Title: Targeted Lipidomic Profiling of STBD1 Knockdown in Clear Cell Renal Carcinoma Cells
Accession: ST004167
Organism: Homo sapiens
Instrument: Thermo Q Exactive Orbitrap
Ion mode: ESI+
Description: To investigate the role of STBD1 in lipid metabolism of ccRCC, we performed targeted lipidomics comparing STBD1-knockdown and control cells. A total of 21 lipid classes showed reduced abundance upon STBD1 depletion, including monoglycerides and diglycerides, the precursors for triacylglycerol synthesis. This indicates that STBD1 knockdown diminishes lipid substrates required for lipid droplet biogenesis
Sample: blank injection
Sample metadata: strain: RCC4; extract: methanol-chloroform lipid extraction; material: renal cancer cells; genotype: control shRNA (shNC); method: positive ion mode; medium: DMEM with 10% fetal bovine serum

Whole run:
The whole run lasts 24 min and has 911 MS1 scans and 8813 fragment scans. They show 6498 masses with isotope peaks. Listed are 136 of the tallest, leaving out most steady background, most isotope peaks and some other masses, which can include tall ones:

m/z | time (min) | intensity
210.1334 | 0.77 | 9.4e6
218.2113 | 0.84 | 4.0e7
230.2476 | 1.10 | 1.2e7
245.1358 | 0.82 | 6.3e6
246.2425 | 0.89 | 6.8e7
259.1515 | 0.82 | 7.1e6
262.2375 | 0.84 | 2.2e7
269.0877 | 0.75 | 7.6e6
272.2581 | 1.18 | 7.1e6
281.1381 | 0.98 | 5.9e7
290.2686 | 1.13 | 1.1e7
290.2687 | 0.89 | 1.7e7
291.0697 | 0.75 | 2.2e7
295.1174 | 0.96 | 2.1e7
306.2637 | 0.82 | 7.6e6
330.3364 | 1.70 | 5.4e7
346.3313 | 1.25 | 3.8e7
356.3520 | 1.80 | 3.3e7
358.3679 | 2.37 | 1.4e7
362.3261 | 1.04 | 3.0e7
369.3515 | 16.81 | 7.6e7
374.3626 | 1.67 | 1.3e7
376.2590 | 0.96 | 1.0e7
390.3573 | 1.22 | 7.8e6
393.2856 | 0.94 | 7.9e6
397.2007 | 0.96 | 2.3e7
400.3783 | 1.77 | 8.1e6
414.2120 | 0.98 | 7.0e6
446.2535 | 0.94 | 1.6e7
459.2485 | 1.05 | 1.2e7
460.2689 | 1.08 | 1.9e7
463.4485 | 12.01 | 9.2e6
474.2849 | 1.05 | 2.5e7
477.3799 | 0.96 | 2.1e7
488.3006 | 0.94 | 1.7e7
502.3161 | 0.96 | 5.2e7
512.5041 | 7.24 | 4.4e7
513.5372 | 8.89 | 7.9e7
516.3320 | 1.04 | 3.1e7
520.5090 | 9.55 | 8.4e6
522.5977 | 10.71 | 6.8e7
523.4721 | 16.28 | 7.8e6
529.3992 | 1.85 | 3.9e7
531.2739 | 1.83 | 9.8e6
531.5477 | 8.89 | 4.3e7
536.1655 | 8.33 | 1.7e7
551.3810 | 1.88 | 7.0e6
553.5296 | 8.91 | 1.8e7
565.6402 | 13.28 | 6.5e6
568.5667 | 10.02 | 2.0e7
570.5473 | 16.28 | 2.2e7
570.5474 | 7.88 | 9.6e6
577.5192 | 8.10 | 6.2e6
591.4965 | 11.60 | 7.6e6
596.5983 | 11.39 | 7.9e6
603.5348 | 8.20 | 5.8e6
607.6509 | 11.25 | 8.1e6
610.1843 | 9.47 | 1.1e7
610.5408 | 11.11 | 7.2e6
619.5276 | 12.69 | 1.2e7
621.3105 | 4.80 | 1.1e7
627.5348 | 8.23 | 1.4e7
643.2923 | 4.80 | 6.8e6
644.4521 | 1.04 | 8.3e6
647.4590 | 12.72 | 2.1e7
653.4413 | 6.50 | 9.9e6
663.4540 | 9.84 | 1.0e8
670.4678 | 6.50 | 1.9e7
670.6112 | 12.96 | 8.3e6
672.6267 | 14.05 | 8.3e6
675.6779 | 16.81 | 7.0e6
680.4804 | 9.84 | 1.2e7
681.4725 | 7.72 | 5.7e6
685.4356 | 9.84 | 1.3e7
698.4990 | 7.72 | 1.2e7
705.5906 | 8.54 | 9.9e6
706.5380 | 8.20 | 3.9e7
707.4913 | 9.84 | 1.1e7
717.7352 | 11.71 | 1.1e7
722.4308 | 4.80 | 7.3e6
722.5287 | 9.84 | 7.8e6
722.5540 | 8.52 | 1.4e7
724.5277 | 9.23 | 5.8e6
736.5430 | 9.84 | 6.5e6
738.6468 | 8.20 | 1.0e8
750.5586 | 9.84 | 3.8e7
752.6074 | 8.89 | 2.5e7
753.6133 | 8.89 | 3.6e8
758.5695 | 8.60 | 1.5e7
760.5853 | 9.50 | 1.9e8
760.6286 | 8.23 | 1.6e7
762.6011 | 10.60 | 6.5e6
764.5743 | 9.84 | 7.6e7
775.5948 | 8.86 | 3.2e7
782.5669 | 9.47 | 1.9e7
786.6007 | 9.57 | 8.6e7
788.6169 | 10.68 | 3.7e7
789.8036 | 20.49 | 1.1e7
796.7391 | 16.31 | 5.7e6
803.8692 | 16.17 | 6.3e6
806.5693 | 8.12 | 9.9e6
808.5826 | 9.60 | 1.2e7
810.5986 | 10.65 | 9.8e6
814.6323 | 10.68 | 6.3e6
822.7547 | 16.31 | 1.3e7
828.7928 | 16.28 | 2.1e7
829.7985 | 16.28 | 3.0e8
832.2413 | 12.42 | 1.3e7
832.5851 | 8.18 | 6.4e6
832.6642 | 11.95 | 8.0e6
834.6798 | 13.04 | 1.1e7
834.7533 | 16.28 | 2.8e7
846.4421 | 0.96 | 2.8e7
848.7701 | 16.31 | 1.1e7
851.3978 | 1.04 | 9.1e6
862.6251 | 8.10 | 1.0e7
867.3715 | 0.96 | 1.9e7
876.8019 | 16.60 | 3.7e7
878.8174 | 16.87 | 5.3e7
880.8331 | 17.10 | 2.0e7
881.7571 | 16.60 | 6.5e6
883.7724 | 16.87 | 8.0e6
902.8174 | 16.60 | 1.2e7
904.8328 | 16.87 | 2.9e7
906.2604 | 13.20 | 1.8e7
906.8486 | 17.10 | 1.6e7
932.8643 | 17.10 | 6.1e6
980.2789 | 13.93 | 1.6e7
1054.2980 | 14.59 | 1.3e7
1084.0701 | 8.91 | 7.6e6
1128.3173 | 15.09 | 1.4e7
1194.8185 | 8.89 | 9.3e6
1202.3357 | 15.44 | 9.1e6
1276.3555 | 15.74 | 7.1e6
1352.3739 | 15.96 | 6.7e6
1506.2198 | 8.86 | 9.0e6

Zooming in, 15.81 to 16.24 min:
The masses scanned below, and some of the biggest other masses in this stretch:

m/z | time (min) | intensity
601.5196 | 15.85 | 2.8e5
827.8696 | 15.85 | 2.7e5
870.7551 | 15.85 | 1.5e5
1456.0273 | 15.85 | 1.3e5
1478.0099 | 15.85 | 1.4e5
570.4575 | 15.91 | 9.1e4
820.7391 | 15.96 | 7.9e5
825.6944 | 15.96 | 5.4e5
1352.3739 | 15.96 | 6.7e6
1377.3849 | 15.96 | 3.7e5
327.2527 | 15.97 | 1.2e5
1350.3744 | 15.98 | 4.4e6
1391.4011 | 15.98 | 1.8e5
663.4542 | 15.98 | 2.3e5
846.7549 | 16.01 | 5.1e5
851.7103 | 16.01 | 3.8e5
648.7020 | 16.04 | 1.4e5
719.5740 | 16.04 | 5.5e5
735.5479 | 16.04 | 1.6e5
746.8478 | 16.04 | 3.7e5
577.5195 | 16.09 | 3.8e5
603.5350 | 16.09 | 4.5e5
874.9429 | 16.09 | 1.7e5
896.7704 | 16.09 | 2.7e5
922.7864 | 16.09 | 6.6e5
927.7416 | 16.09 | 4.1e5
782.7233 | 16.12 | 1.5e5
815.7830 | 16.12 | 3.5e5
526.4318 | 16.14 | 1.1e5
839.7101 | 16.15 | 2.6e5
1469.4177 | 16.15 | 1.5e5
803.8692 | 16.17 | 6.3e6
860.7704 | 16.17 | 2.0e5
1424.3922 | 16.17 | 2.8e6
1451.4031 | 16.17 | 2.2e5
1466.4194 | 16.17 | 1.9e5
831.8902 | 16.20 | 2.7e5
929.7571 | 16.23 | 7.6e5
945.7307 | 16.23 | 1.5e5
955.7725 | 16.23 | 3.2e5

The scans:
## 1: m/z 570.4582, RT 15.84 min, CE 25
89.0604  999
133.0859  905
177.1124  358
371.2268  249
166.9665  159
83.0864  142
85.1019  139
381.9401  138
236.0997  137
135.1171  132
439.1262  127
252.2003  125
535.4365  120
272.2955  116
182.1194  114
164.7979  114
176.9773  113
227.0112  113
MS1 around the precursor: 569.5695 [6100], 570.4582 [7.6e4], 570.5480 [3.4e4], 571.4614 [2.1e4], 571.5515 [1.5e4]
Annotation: Likely formula C29H60O9 ([M+NH4]+, ion C29H64NO9+). (p = 0.90). Class: Organooxygen compounds. This scan alone may not settle the call.
Candidates for C29H60O9 [M+NH4]+, with the chance of each:
CCCCCCCCCCCC(C)OCCOCCOCCOCCOCCOCCOCCOCCO 23%
CCCCCCCCCCCCCOCCOCCOCCOCCOCCOCCOCCOCCO 13%
CCCCCCCCCCC(CC)OCCOCCOCCOCCOCCOCCOCCOCCO (in silico) 3%
CCCCCCC(CCCCCC)OCCOCCOCCOCCOCCOCCOCCOCCO (in silico) 3%
none of these 58%

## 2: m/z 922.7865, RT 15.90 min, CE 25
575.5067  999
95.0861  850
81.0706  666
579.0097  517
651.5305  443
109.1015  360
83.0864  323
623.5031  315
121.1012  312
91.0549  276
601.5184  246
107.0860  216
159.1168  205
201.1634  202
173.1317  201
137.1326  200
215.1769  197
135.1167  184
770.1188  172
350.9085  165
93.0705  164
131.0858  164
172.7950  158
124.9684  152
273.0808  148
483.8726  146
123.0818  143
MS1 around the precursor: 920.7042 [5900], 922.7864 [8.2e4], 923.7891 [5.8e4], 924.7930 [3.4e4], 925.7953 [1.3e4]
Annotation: Assigned product ions: 575.5067 C37H67O4+, 95.0861 C7H11+, 81.0706 C6H9+. Ion formula probably C59H104NO6+.

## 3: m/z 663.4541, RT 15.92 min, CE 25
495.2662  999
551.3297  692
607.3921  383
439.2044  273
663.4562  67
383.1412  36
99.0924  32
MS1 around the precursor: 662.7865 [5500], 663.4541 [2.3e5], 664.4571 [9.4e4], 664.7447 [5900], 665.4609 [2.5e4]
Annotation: Fragment formulas: 551.3297 C34H48O4P+, 439.2044 C26H32O4P+. [M+H]+, C42H63O4P, CC(C)(C)c1ccc(OP(=O)(Oc2ccc(C(C)(C)C)cc2C(C)(C)C)Oc2ccc(C(C)(C)C)cc2C(C)(C)C)c(C(C)(C)C)c1, Tris(2,4-di-tert-butylphenyl)phosphate [level 2] No standard was run, so an isomer is possible.

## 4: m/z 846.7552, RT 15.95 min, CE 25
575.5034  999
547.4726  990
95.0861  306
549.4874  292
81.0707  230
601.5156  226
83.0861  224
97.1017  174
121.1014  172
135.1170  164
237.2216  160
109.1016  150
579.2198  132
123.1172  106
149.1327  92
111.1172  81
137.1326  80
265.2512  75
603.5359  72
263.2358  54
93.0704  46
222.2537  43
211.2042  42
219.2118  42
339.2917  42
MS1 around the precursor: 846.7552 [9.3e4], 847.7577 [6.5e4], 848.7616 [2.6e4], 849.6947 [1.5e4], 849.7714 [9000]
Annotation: Fragments: 135.1170 C10H15+, 121.1014 C9H13+, 97.1017 C7H13+, 95.0861 C7H11+, 83.0861 C6H11+, 81.0707 C6H9+. Lipid: TG 50:3 (C53H96O6, [M+NH4]+).

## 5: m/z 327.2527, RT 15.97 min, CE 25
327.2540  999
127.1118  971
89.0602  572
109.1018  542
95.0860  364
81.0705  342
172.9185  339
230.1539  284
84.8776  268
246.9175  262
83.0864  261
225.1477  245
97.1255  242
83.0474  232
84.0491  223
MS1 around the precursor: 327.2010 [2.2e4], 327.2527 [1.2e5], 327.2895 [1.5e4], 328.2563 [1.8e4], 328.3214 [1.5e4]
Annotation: Fragment formulas: 127.1118 C8H15O+, 109.1018 C8H13+. Ion formula C19H35O4+; adduct and structure open. (p = 0.92)

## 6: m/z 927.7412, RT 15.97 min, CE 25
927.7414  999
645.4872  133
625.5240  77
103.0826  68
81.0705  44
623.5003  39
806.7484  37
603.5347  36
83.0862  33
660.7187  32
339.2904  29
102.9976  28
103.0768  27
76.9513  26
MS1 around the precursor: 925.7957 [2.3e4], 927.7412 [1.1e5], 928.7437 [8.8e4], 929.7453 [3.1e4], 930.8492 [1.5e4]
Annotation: Assigned ions: 645.4872 C41H66NaO4+, 625.5240 C41H69O4+, 603.5347 C37H72NaO4+, 339.2904 C21H39O3+, 83.0862 C6H11+, 81.0705 C6H9+. Likely formula C59H100O6 ([M+Na]+, ion C59H100NaO6+). (p = 0.93) Class: Glycerolipids.

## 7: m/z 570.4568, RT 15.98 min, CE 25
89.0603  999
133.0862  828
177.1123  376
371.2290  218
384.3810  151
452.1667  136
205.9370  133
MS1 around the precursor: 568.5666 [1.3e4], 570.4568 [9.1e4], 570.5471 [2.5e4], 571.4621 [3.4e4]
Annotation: Fragment formulas: 371.2290 C16H35O9+, 177.1123 C8H17O4+, 133.0862 C6H13O3+, 89.0603 C4H9O2+. Likely formula C29H60O9 ([M+NH4]+, ion C29H64NO9+). (p = 0.94).
Candidates for C29H60O9 [M+NH4]+, with the chance of each:
CCCCCCCCCCCC(C)OCCOCCOCCOCCOCCOCCOCCOCCO 26%
CCCCCCCCCCCCCOCCOCCOCCOCCOCCOCCOCCOCCO 14%
CCCCCCCCCCC(CC)OCCOCCOCCOCCOCCOCCOCCOCCO (in silico) 4%
CCCCCCC(CCCCCC)OCCOCCOCCOCCOCCOCCOCCOCCO (in silico) 3%
none of these 53%

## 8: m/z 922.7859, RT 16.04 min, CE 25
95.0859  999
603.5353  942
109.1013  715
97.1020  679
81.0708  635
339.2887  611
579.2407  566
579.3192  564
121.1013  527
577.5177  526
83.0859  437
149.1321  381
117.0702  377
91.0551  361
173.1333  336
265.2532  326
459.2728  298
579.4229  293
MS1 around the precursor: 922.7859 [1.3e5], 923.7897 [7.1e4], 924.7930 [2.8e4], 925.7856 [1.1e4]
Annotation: Elutes with scan 6, and together they fit one molecule, C59H100O6, as [M+Na]+ there and [M+NH4]+ here. The ion is then C59H104NO6+.

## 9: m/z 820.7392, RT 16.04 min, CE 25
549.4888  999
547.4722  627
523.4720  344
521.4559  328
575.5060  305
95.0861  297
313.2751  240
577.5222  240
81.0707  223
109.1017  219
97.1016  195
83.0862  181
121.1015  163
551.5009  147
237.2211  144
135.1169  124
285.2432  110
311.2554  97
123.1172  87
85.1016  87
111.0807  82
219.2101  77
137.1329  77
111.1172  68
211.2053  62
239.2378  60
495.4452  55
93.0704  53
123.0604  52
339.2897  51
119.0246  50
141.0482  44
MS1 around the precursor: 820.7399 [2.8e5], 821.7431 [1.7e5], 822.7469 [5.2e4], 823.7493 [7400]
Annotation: Fragments: 577.5222 C37H69O4+, 575.5060 C37H67O4+, 549.4888 C35H65O4+, 313.2751 C19H37O3+, 95.0861 C7H11+, 81.0707 C6H9+. Level 3: TG 48:2 | C51H94O6 | [M+NH4]+.

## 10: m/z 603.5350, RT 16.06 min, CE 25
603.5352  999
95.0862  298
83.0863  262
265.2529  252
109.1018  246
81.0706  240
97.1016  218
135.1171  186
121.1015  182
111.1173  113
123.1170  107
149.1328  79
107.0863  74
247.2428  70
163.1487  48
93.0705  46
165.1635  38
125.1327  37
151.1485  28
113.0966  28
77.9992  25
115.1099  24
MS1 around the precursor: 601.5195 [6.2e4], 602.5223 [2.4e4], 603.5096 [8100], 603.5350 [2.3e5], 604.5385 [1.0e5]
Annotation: Likely formula C39H72O5 ([M+H-H2O]+, ion C39H71O4+). (p = 0.93)

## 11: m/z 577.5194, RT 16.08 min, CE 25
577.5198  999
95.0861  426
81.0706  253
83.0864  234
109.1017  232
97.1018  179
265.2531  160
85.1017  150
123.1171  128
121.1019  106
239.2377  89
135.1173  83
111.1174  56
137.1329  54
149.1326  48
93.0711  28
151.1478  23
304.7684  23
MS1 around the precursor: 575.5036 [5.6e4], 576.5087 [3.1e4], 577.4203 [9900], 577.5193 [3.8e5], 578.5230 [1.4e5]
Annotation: Peaks explained: 95.0861 C7H11+, 81.0706 C6H9+. Ion formula C37H69O4+; adduct and structure open. (p = 1.00)

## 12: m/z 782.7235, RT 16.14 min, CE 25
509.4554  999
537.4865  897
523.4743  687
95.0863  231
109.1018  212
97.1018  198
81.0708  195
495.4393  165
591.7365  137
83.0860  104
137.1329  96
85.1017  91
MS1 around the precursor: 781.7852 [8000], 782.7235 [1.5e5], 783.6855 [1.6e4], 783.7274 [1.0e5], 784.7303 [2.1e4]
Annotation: Peaks explained: 523.4743 C33H63O4+, 109.1018 C8H13+, 97.1018 C7H13+, 95.0863 C7H11+. triacylglycerol; TG 45:0; C48H92O6; [M+NH4]+.

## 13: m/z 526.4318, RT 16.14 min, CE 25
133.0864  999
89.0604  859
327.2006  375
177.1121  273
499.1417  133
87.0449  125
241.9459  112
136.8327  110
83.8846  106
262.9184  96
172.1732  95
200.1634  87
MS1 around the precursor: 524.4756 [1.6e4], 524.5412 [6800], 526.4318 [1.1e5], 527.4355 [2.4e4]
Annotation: Ion formula probably C27H60NO8+. This spectrum alone may not be enough to confirm it. (p = 0.74).
Candidates for C27H56O8 [M+NH4]+, with the chance of each:
CCCCCCCCCCCCCOCCOCCOCCOCCOCCOCCOCCO 11%
CC(C)CCCCCCCCCCOCCOCCOCCOCCOCCOCCOCCO 9%
none of these 80%

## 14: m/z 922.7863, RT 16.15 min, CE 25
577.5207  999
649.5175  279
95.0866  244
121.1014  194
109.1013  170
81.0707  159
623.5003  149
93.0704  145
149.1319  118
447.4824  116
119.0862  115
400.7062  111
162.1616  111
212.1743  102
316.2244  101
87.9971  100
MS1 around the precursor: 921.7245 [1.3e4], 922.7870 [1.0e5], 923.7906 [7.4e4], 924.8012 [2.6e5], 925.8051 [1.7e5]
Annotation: Comes out with scan 6, and together they fit one molecule, C59H100O6, as [M+Na]+ there and [M+NH4]+ here. That would make the ion C59H104NO6+.

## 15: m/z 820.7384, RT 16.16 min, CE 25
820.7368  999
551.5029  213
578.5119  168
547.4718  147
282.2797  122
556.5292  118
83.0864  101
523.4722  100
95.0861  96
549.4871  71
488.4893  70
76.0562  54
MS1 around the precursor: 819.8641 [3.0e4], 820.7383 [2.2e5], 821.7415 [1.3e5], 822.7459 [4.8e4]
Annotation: Assigned product ions: 282.2797 C18H36NO+, 95.0861 C7H11+, 83.0864 C6H11+. The ion is best explained as C51H98NO6+.

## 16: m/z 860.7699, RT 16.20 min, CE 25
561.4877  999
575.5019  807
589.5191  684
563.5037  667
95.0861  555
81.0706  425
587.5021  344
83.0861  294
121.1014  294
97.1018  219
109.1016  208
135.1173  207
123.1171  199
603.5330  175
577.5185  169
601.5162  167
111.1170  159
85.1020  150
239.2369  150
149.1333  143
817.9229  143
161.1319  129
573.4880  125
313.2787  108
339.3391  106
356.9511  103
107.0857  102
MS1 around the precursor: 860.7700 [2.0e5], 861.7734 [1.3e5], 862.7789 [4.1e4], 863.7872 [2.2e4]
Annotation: Fragment formulas: 95.0861 C7H11+, 83.0861 C6H11+, 81.0706 C6H9+. Lipid: TG 51:3 (C54H98O6, [M+NH4]+).

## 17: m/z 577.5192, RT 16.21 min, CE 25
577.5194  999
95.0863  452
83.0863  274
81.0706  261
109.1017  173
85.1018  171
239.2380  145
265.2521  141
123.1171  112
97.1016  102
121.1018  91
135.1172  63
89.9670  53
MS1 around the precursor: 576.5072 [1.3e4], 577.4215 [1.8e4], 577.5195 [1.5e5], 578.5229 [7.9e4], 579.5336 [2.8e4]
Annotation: Assigned ions: 239.2380 C16H31O+, 109.1017 C8H13+, 95.0863 C7H11+, 85.1018 C6H13+, 83.0863 C6H11+, 81.0706 C6H9+. Ion formula C37H69O4+; adduct and structure open. (p = 1.00)

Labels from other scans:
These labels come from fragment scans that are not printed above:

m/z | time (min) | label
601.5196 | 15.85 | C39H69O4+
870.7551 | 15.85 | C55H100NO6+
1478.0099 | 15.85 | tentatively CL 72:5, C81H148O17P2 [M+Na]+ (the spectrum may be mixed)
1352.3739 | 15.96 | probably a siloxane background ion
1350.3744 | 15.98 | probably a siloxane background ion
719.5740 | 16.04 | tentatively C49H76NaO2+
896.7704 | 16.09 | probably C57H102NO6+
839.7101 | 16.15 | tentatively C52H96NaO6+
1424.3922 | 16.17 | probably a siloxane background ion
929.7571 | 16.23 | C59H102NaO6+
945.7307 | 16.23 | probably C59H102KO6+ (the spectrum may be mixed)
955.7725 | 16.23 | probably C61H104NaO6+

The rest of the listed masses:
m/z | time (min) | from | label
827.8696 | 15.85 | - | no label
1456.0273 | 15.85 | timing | probably [M+H]+ of the molecule that gives 1478.0099 (tentatively CL 72:5)
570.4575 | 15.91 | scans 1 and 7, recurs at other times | probably C29H60O9 [M+NH4]+ (perhaps background, or a peak's tail)
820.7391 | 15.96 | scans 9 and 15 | TG 48:2, C51H94O6 [M+NH4]+
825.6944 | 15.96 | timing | probably [M+Na]+ of the molecule that gives 820.7391 (TG 48:2)
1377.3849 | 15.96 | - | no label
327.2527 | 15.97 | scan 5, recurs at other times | C19H35O4+ (perhaps background, or a peak's tail)
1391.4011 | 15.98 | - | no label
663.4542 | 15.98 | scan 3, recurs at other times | putatively Tris(2,4-di-tert-butylphenyl)phosphate, C42H63O4P [M+H]+, usually a lab contaminant (perhaps background, or a peak's tail)
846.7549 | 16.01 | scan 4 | TG 50:3, C53H96O6 [M+NH4]+
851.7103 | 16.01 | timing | probably [M+Na]+ of the molecule that gives 846.7549 (TG 50:3)
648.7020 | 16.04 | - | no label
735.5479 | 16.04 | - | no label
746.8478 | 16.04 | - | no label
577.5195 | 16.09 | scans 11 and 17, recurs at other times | C37H69O4+ (perhaps background, or a peak's tail)
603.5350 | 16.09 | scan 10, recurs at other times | probably C39H72O5 [M+H-H2O]+ (perhaps background, or a peak's tail)
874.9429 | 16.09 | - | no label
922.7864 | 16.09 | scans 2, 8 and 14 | probably C59H100O6 [M+NH4]+
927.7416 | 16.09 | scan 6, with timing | probably [M+Na]+ of the molecule that gives 922.7864 (C59H100O6)
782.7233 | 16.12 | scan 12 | TG 45:0, C48H92O6 [M+NH4]+
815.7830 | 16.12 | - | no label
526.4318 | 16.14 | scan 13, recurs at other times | tentatively C27H60NO8+ (perhaps background, or a peak's tail)
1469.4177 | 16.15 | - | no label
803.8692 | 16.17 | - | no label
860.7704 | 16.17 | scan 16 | TG 51:3, C54H98O6 [M+NH4]+
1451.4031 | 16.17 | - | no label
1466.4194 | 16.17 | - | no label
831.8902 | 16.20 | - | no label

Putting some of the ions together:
- At 15.85 min, 2 masses probably come from one molecule, tentatively CL 72:5 (C81H148O17P2): 1478.0099 [M+Na]+ and 1456.0273 [M+H]+.
- At 15.96 min, 2 masses probably come from one molecule, TG 48:2 (C51H94O6): 820.7391 [M+NH4]+ and 825.6944 [M+Na]+.
- At 16.01 min, 2 masses probably come from one molecule, TG 50:3 (C53H96O6): 846.7549 [M+NH4]+ and 851.7103 [M+Na]+.
- At 16.09 min, 2 masses probably come from one molecule, C59H100O6: 922.7864 [M+NH4]+ and 927.7416 [M+Na]+.